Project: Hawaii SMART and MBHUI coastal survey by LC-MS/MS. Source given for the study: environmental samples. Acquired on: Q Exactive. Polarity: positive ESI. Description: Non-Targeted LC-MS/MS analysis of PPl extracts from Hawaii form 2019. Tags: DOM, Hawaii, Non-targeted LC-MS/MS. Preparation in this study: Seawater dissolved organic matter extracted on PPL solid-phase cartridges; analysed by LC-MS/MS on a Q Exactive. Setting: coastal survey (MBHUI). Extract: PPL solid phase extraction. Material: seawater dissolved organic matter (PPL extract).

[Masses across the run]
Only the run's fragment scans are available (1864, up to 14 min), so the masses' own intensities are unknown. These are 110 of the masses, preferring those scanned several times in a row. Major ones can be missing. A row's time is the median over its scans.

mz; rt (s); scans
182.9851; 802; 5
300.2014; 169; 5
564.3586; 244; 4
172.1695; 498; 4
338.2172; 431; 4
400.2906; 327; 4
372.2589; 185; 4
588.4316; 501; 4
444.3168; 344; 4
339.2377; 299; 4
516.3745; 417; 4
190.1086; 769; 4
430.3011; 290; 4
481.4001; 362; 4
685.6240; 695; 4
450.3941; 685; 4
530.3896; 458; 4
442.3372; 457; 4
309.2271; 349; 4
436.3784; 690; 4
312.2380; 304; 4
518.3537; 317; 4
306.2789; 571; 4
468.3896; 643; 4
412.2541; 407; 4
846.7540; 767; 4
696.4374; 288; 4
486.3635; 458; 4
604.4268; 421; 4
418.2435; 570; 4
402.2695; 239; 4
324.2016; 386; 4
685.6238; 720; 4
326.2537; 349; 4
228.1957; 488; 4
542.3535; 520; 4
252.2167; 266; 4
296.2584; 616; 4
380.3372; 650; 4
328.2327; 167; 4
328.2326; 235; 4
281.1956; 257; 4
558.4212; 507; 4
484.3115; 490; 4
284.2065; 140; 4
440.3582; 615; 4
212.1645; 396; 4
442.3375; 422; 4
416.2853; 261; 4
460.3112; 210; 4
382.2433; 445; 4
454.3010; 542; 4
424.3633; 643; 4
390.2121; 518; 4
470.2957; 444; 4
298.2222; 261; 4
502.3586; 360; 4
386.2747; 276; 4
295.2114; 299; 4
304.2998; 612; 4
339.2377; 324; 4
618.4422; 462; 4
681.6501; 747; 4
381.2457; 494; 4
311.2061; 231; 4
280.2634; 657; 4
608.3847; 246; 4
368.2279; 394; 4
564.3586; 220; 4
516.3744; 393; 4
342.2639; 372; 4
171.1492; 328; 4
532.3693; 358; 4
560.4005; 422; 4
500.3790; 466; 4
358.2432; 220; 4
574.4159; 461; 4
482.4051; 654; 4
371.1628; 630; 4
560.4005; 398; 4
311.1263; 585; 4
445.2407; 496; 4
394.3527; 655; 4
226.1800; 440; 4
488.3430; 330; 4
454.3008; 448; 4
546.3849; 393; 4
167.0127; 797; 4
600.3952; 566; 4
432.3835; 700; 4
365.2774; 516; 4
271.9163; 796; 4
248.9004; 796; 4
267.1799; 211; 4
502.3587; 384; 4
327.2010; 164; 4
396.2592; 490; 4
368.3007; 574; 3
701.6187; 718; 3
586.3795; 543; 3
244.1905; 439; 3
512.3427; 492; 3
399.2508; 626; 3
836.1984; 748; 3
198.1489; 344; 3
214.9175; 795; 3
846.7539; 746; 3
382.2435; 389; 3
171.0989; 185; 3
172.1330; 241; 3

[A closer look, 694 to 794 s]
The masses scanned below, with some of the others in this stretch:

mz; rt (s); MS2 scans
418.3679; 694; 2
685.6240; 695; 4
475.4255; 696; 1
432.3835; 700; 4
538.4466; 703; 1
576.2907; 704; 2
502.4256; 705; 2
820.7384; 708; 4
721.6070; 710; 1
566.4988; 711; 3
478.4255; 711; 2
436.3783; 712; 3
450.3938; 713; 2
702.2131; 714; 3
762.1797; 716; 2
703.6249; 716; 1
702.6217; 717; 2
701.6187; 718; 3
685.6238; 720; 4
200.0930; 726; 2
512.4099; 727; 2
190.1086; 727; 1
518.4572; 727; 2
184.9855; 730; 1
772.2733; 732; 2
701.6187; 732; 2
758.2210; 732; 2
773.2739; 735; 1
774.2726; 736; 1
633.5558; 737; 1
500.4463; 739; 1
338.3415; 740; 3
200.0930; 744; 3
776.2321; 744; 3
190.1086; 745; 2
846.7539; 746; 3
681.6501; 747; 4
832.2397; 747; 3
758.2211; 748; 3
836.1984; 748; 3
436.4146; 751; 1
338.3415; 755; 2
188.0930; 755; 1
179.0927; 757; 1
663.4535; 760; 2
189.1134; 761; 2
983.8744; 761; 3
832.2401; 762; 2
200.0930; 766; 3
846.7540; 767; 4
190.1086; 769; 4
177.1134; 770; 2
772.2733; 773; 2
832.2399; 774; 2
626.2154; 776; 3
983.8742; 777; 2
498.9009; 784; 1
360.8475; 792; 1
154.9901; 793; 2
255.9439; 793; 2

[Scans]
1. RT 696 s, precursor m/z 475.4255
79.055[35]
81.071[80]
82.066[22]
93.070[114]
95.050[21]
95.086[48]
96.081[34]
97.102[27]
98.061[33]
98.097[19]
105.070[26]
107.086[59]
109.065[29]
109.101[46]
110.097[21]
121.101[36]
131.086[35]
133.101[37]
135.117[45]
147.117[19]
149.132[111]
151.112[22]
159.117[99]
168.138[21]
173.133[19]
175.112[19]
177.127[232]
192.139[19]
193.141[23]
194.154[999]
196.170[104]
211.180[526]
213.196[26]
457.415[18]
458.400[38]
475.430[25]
Peaks explained: 211.180 C12H23N2O+, 194.154 C12H20NO+, 177.127 C12H17O+, 93.070 C7H9+. Best ion formula, uncertain: C30H55N2O2+. (p = 0.81)

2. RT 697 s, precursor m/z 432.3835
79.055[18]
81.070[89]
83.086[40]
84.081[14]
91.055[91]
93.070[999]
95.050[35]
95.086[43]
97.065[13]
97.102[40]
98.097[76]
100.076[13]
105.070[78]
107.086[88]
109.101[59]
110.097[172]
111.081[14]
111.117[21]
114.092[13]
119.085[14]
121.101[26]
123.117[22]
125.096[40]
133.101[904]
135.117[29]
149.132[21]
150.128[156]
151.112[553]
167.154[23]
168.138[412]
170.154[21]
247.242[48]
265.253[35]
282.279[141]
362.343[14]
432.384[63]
Assigned product ions: 151.112 C10H15O+, 133.101 C10H13+, 93.070 C7H9+. C28H50NO2+; most likely C28H49NO2 as [M+H]+. No structure assigned. (p = 0.77)

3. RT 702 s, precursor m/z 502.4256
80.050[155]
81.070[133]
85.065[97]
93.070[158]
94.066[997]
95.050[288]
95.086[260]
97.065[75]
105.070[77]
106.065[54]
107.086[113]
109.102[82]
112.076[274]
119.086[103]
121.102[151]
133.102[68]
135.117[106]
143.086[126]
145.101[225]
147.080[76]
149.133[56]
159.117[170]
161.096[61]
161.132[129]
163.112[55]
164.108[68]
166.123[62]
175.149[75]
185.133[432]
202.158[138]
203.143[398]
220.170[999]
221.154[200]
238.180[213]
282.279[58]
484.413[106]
Peaks explained: 220.170 C14H22NO+, 203.143 C14H19O+, 185.133 C14H17+, 112.076 C6H10NO+, 95.050 C6H7O+, 94.066 C6H8N+. Composition C32H56NO3+; not identified further. (p = 0.94)

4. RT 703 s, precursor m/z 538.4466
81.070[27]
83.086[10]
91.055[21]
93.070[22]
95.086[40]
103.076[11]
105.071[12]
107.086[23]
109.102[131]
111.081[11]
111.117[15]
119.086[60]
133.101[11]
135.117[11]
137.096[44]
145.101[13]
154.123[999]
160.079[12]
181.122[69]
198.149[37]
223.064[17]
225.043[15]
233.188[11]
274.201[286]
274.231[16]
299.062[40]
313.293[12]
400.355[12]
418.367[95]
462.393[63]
Assigned product ions: 274.201 C14H28NO4+, 154.123 C9H16NO+. C32H60NO5+; most likely C32H59NO5 as [M+H]+. No structure assigned. (p = 0.98).
Ranked candidates for C32H59NO5 [M+H]+: CCCCCCCCC=CCCCCCCCC(=O)NCC1(CC(=O)OCCOCCOC)CCCCC1 (in silico), p=0.16; something else, p=0.84

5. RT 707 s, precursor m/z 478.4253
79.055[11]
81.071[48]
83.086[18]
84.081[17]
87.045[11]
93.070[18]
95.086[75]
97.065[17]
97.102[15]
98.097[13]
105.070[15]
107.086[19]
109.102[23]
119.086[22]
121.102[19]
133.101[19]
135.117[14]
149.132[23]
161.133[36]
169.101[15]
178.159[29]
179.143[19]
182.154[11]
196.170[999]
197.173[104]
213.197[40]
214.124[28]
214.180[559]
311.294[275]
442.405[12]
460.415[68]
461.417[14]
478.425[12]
Composition C30H56NO3+; not identified further. (p = 0.96) Class: Fatty Acyls.

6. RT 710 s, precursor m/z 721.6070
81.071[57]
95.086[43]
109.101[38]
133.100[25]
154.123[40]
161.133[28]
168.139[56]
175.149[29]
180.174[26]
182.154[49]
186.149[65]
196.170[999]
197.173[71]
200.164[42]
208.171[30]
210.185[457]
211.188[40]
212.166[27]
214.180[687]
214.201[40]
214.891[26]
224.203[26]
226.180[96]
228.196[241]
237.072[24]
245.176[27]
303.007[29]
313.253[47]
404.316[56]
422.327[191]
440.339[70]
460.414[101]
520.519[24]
Low-mass fragments fit 168.139 C10H18NO+, 81.071 C6H9+.

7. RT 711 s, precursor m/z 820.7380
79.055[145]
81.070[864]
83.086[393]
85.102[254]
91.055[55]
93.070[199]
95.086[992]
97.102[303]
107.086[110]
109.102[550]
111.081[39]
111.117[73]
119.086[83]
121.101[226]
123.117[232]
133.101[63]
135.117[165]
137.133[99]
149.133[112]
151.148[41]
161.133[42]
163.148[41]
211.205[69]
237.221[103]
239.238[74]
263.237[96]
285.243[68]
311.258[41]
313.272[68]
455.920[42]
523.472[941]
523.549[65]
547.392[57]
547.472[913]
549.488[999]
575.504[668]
Fragments: 549.488 C35H65O4+, 523.472 C33H63O4+, 95.086 C7H11+. [M+NH4]+ of TG 48:2, C51H94O6 (rule-based lipid annotation).

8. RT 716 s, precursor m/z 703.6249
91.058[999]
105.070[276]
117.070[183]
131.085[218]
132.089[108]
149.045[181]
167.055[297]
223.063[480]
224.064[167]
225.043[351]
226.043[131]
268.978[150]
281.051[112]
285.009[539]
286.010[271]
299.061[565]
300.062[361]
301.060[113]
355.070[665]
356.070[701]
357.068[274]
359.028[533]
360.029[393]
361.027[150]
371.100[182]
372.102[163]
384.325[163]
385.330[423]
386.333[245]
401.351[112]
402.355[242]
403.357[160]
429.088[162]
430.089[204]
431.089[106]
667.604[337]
Low-mass fragments fit 131.085 C10H11+, 117.070 C9H9+, 105.070 C8H9+.

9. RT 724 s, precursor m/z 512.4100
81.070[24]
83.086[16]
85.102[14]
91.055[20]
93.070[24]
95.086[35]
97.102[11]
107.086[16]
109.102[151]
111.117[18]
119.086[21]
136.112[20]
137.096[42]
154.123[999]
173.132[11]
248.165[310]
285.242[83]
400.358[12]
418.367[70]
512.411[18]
Fragment formulas: 248.165 C15H22NO2+, 154.123 C9H16NO+. Composition C33H54NO3+; not identified further. (p = 0.99)

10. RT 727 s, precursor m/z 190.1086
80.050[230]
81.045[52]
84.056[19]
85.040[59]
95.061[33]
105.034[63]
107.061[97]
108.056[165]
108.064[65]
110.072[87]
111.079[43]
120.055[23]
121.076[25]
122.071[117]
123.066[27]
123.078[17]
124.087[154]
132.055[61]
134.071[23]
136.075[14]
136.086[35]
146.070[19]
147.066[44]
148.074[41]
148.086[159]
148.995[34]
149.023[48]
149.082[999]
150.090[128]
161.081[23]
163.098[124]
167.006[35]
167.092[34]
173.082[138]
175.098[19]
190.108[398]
Assigned ions: 173.082 C9H9N4+, 163.098 C8H11N4+, 149.082 C7H9N4+, 124.087 C6H10N3+, 108.056 C5H6N3+, 80.050 C5H6N+. Composition C9H12N5+; not identified further. (p = 0.99)

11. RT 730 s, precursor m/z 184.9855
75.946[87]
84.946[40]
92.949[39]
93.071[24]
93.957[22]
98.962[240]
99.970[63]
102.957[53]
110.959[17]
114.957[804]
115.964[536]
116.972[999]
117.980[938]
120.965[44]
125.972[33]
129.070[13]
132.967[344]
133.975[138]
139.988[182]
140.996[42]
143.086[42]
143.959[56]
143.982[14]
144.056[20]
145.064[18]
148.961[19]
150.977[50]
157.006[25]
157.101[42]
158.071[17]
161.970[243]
Reads as inorganic or metal-containing ion. (p = 0.80)

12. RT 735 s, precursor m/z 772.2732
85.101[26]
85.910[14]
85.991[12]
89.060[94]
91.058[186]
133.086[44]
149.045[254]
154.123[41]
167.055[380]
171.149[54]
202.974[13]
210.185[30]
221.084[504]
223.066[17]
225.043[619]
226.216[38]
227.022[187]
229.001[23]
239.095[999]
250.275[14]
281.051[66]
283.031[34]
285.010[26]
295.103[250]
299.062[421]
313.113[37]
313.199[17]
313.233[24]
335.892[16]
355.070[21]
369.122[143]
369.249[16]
Reads as siloxane background ion. (p = 0.95)

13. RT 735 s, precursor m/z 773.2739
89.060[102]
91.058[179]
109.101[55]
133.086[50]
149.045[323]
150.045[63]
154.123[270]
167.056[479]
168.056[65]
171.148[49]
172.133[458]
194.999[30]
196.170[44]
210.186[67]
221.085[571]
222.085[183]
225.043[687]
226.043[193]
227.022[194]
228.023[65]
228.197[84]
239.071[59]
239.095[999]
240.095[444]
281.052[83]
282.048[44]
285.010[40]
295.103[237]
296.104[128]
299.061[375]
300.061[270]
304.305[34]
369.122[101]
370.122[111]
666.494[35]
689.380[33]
Reads as siloxane background ion. (p = 0.95)

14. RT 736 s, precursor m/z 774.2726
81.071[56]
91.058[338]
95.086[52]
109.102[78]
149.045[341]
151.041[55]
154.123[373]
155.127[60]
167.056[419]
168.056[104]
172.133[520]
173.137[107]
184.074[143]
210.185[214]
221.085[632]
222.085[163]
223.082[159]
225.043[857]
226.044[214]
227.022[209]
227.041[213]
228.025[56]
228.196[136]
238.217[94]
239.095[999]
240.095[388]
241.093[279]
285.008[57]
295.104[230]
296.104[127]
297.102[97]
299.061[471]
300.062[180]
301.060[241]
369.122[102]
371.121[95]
Reads as siloxane background ion. (p = 0.95)

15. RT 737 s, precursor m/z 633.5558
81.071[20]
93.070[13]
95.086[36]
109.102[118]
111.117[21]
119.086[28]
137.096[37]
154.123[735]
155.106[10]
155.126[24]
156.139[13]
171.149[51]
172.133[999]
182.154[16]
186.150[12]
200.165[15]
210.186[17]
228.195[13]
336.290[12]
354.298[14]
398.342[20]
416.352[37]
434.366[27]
Fragment formulas: 172.133 C9H18NO2+, 171.149 C9H19N2O+, 154.123 C9H16NO+, 109.102 C8H13+. Best ion formula, uncertain: C39H73N2O4+. (p = 0.51)

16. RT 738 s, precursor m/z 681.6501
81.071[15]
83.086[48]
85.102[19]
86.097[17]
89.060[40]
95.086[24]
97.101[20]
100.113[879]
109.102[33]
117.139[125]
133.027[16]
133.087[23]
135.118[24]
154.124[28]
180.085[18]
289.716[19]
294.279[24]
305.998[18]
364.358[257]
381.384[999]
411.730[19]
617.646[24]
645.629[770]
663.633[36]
Composition C42H85N2O4+; not identified further.

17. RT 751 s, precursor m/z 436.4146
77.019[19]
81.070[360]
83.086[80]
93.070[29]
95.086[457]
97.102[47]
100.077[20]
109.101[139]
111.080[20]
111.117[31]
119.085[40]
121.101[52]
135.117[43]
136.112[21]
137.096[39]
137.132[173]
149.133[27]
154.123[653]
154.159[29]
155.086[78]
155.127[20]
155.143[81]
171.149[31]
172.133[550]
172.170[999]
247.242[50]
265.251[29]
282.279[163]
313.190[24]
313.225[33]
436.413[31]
Assigned ions: 172.170 C10H22NO+, 172.133 C9H18NO2+, 154.123 C9H16NO+, 95.086 C7H11+. A weak lead: NAE 26:2, C28H53NO2, [M+H]+. (p = 0.54)

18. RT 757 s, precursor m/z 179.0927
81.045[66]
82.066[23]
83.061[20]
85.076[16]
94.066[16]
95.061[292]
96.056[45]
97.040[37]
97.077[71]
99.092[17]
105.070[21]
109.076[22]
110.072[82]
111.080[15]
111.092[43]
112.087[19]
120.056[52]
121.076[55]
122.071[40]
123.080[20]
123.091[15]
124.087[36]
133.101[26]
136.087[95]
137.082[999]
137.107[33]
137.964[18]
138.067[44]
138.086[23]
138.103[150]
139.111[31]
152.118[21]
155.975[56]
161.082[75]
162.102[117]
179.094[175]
C8H11N4O+; most likely C8H10N4O as [M+H]+. No structure assigned. (p = 0.82)

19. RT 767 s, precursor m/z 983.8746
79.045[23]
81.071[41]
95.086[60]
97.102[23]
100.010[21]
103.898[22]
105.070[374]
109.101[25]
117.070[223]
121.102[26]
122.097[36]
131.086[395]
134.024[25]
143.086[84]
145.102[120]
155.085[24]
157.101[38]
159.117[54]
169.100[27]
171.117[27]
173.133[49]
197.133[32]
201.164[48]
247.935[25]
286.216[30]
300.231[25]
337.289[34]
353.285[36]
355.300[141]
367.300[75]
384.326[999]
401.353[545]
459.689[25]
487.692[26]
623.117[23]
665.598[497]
Low-mass fragments fit 145.102 C11H13+, 143.086 C11H11+, 131.086 C10H11+, 117.070 C9H9+, 105.070 C8H9+.

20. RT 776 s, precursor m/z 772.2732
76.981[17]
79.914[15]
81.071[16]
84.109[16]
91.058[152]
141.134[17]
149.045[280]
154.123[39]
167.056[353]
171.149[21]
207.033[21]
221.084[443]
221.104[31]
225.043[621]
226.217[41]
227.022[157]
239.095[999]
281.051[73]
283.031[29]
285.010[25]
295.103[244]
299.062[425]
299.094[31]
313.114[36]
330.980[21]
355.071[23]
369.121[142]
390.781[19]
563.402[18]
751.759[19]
Reads as siloxane background ion. (p = 0.95)

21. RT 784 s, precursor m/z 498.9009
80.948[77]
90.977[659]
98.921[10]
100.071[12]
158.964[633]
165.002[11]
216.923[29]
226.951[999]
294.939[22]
Reads as salt cluster ion. (p = 0.96)

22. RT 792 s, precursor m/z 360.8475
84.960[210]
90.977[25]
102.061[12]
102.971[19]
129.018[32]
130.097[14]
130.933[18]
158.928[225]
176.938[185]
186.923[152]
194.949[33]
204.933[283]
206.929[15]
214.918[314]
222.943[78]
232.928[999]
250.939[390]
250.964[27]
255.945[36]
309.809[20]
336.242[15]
Reads as inorganic or metal-containing ion. (p = 0.80)

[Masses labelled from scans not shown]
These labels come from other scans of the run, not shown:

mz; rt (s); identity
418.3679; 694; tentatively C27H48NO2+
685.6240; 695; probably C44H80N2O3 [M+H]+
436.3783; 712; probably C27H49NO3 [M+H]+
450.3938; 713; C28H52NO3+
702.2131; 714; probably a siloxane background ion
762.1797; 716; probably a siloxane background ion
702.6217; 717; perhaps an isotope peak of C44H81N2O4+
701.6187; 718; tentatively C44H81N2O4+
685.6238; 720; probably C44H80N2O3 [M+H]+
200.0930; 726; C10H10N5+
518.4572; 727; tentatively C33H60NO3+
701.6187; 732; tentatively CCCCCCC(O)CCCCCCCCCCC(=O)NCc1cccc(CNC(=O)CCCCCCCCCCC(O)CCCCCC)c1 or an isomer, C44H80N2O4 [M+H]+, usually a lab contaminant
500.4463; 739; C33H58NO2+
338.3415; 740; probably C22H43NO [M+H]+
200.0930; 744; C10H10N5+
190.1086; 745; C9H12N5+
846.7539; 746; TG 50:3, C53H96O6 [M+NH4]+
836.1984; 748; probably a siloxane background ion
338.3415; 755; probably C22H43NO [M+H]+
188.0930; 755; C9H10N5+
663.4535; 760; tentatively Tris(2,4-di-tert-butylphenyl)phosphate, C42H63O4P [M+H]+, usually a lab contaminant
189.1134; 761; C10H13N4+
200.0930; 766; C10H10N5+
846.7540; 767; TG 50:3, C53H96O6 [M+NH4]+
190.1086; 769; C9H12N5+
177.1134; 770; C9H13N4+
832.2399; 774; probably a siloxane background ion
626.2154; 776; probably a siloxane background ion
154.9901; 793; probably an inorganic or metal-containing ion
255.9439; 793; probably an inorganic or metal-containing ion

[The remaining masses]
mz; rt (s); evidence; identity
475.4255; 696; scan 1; tentatively C30H55N2O2+
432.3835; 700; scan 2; probably C28H49NO2 [M+H]+
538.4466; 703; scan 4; probably C32H59NO5 [M+H]+
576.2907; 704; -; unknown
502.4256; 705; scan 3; C32H56NO3+
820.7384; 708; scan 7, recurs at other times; TG 48:2, C51H94O6 [M+NH4]+ (perhaps background, or a peak's tail)
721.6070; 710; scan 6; unknown
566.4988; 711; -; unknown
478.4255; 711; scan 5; C30H56NO3+
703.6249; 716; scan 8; unknown
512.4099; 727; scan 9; C33H54NO3+
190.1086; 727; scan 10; C9H12N5+
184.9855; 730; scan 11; probably an inorganic or metal-containing ion
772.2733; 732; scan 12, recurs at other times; probably a siloxane background ion (perhaps background, or a peak's tail)
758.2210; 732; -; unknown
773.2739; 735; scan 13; probably a siloxane background ion
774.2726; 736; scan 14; probably a siloxane background ion
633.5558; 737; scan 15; tentatively C39H73N2O4+
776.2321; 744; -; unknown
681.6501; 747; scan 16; probably C42H85N2O4+
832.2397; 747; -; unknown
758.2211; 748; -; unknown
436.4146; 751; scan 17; tentatively NAE 26:2, C28H53NO2 [M+H]+
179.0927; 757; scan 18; probably C8H10N4O [M+H]+
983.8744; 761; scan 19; unknown
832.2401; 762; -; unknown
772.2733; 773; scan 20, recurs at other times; probably a siloxane background ion (perhaps background, or a peak's tail)
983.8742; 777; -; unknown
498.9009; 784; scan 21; probably a salt cluster ion
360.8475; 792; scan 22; probably an inorganic or metal-containing ion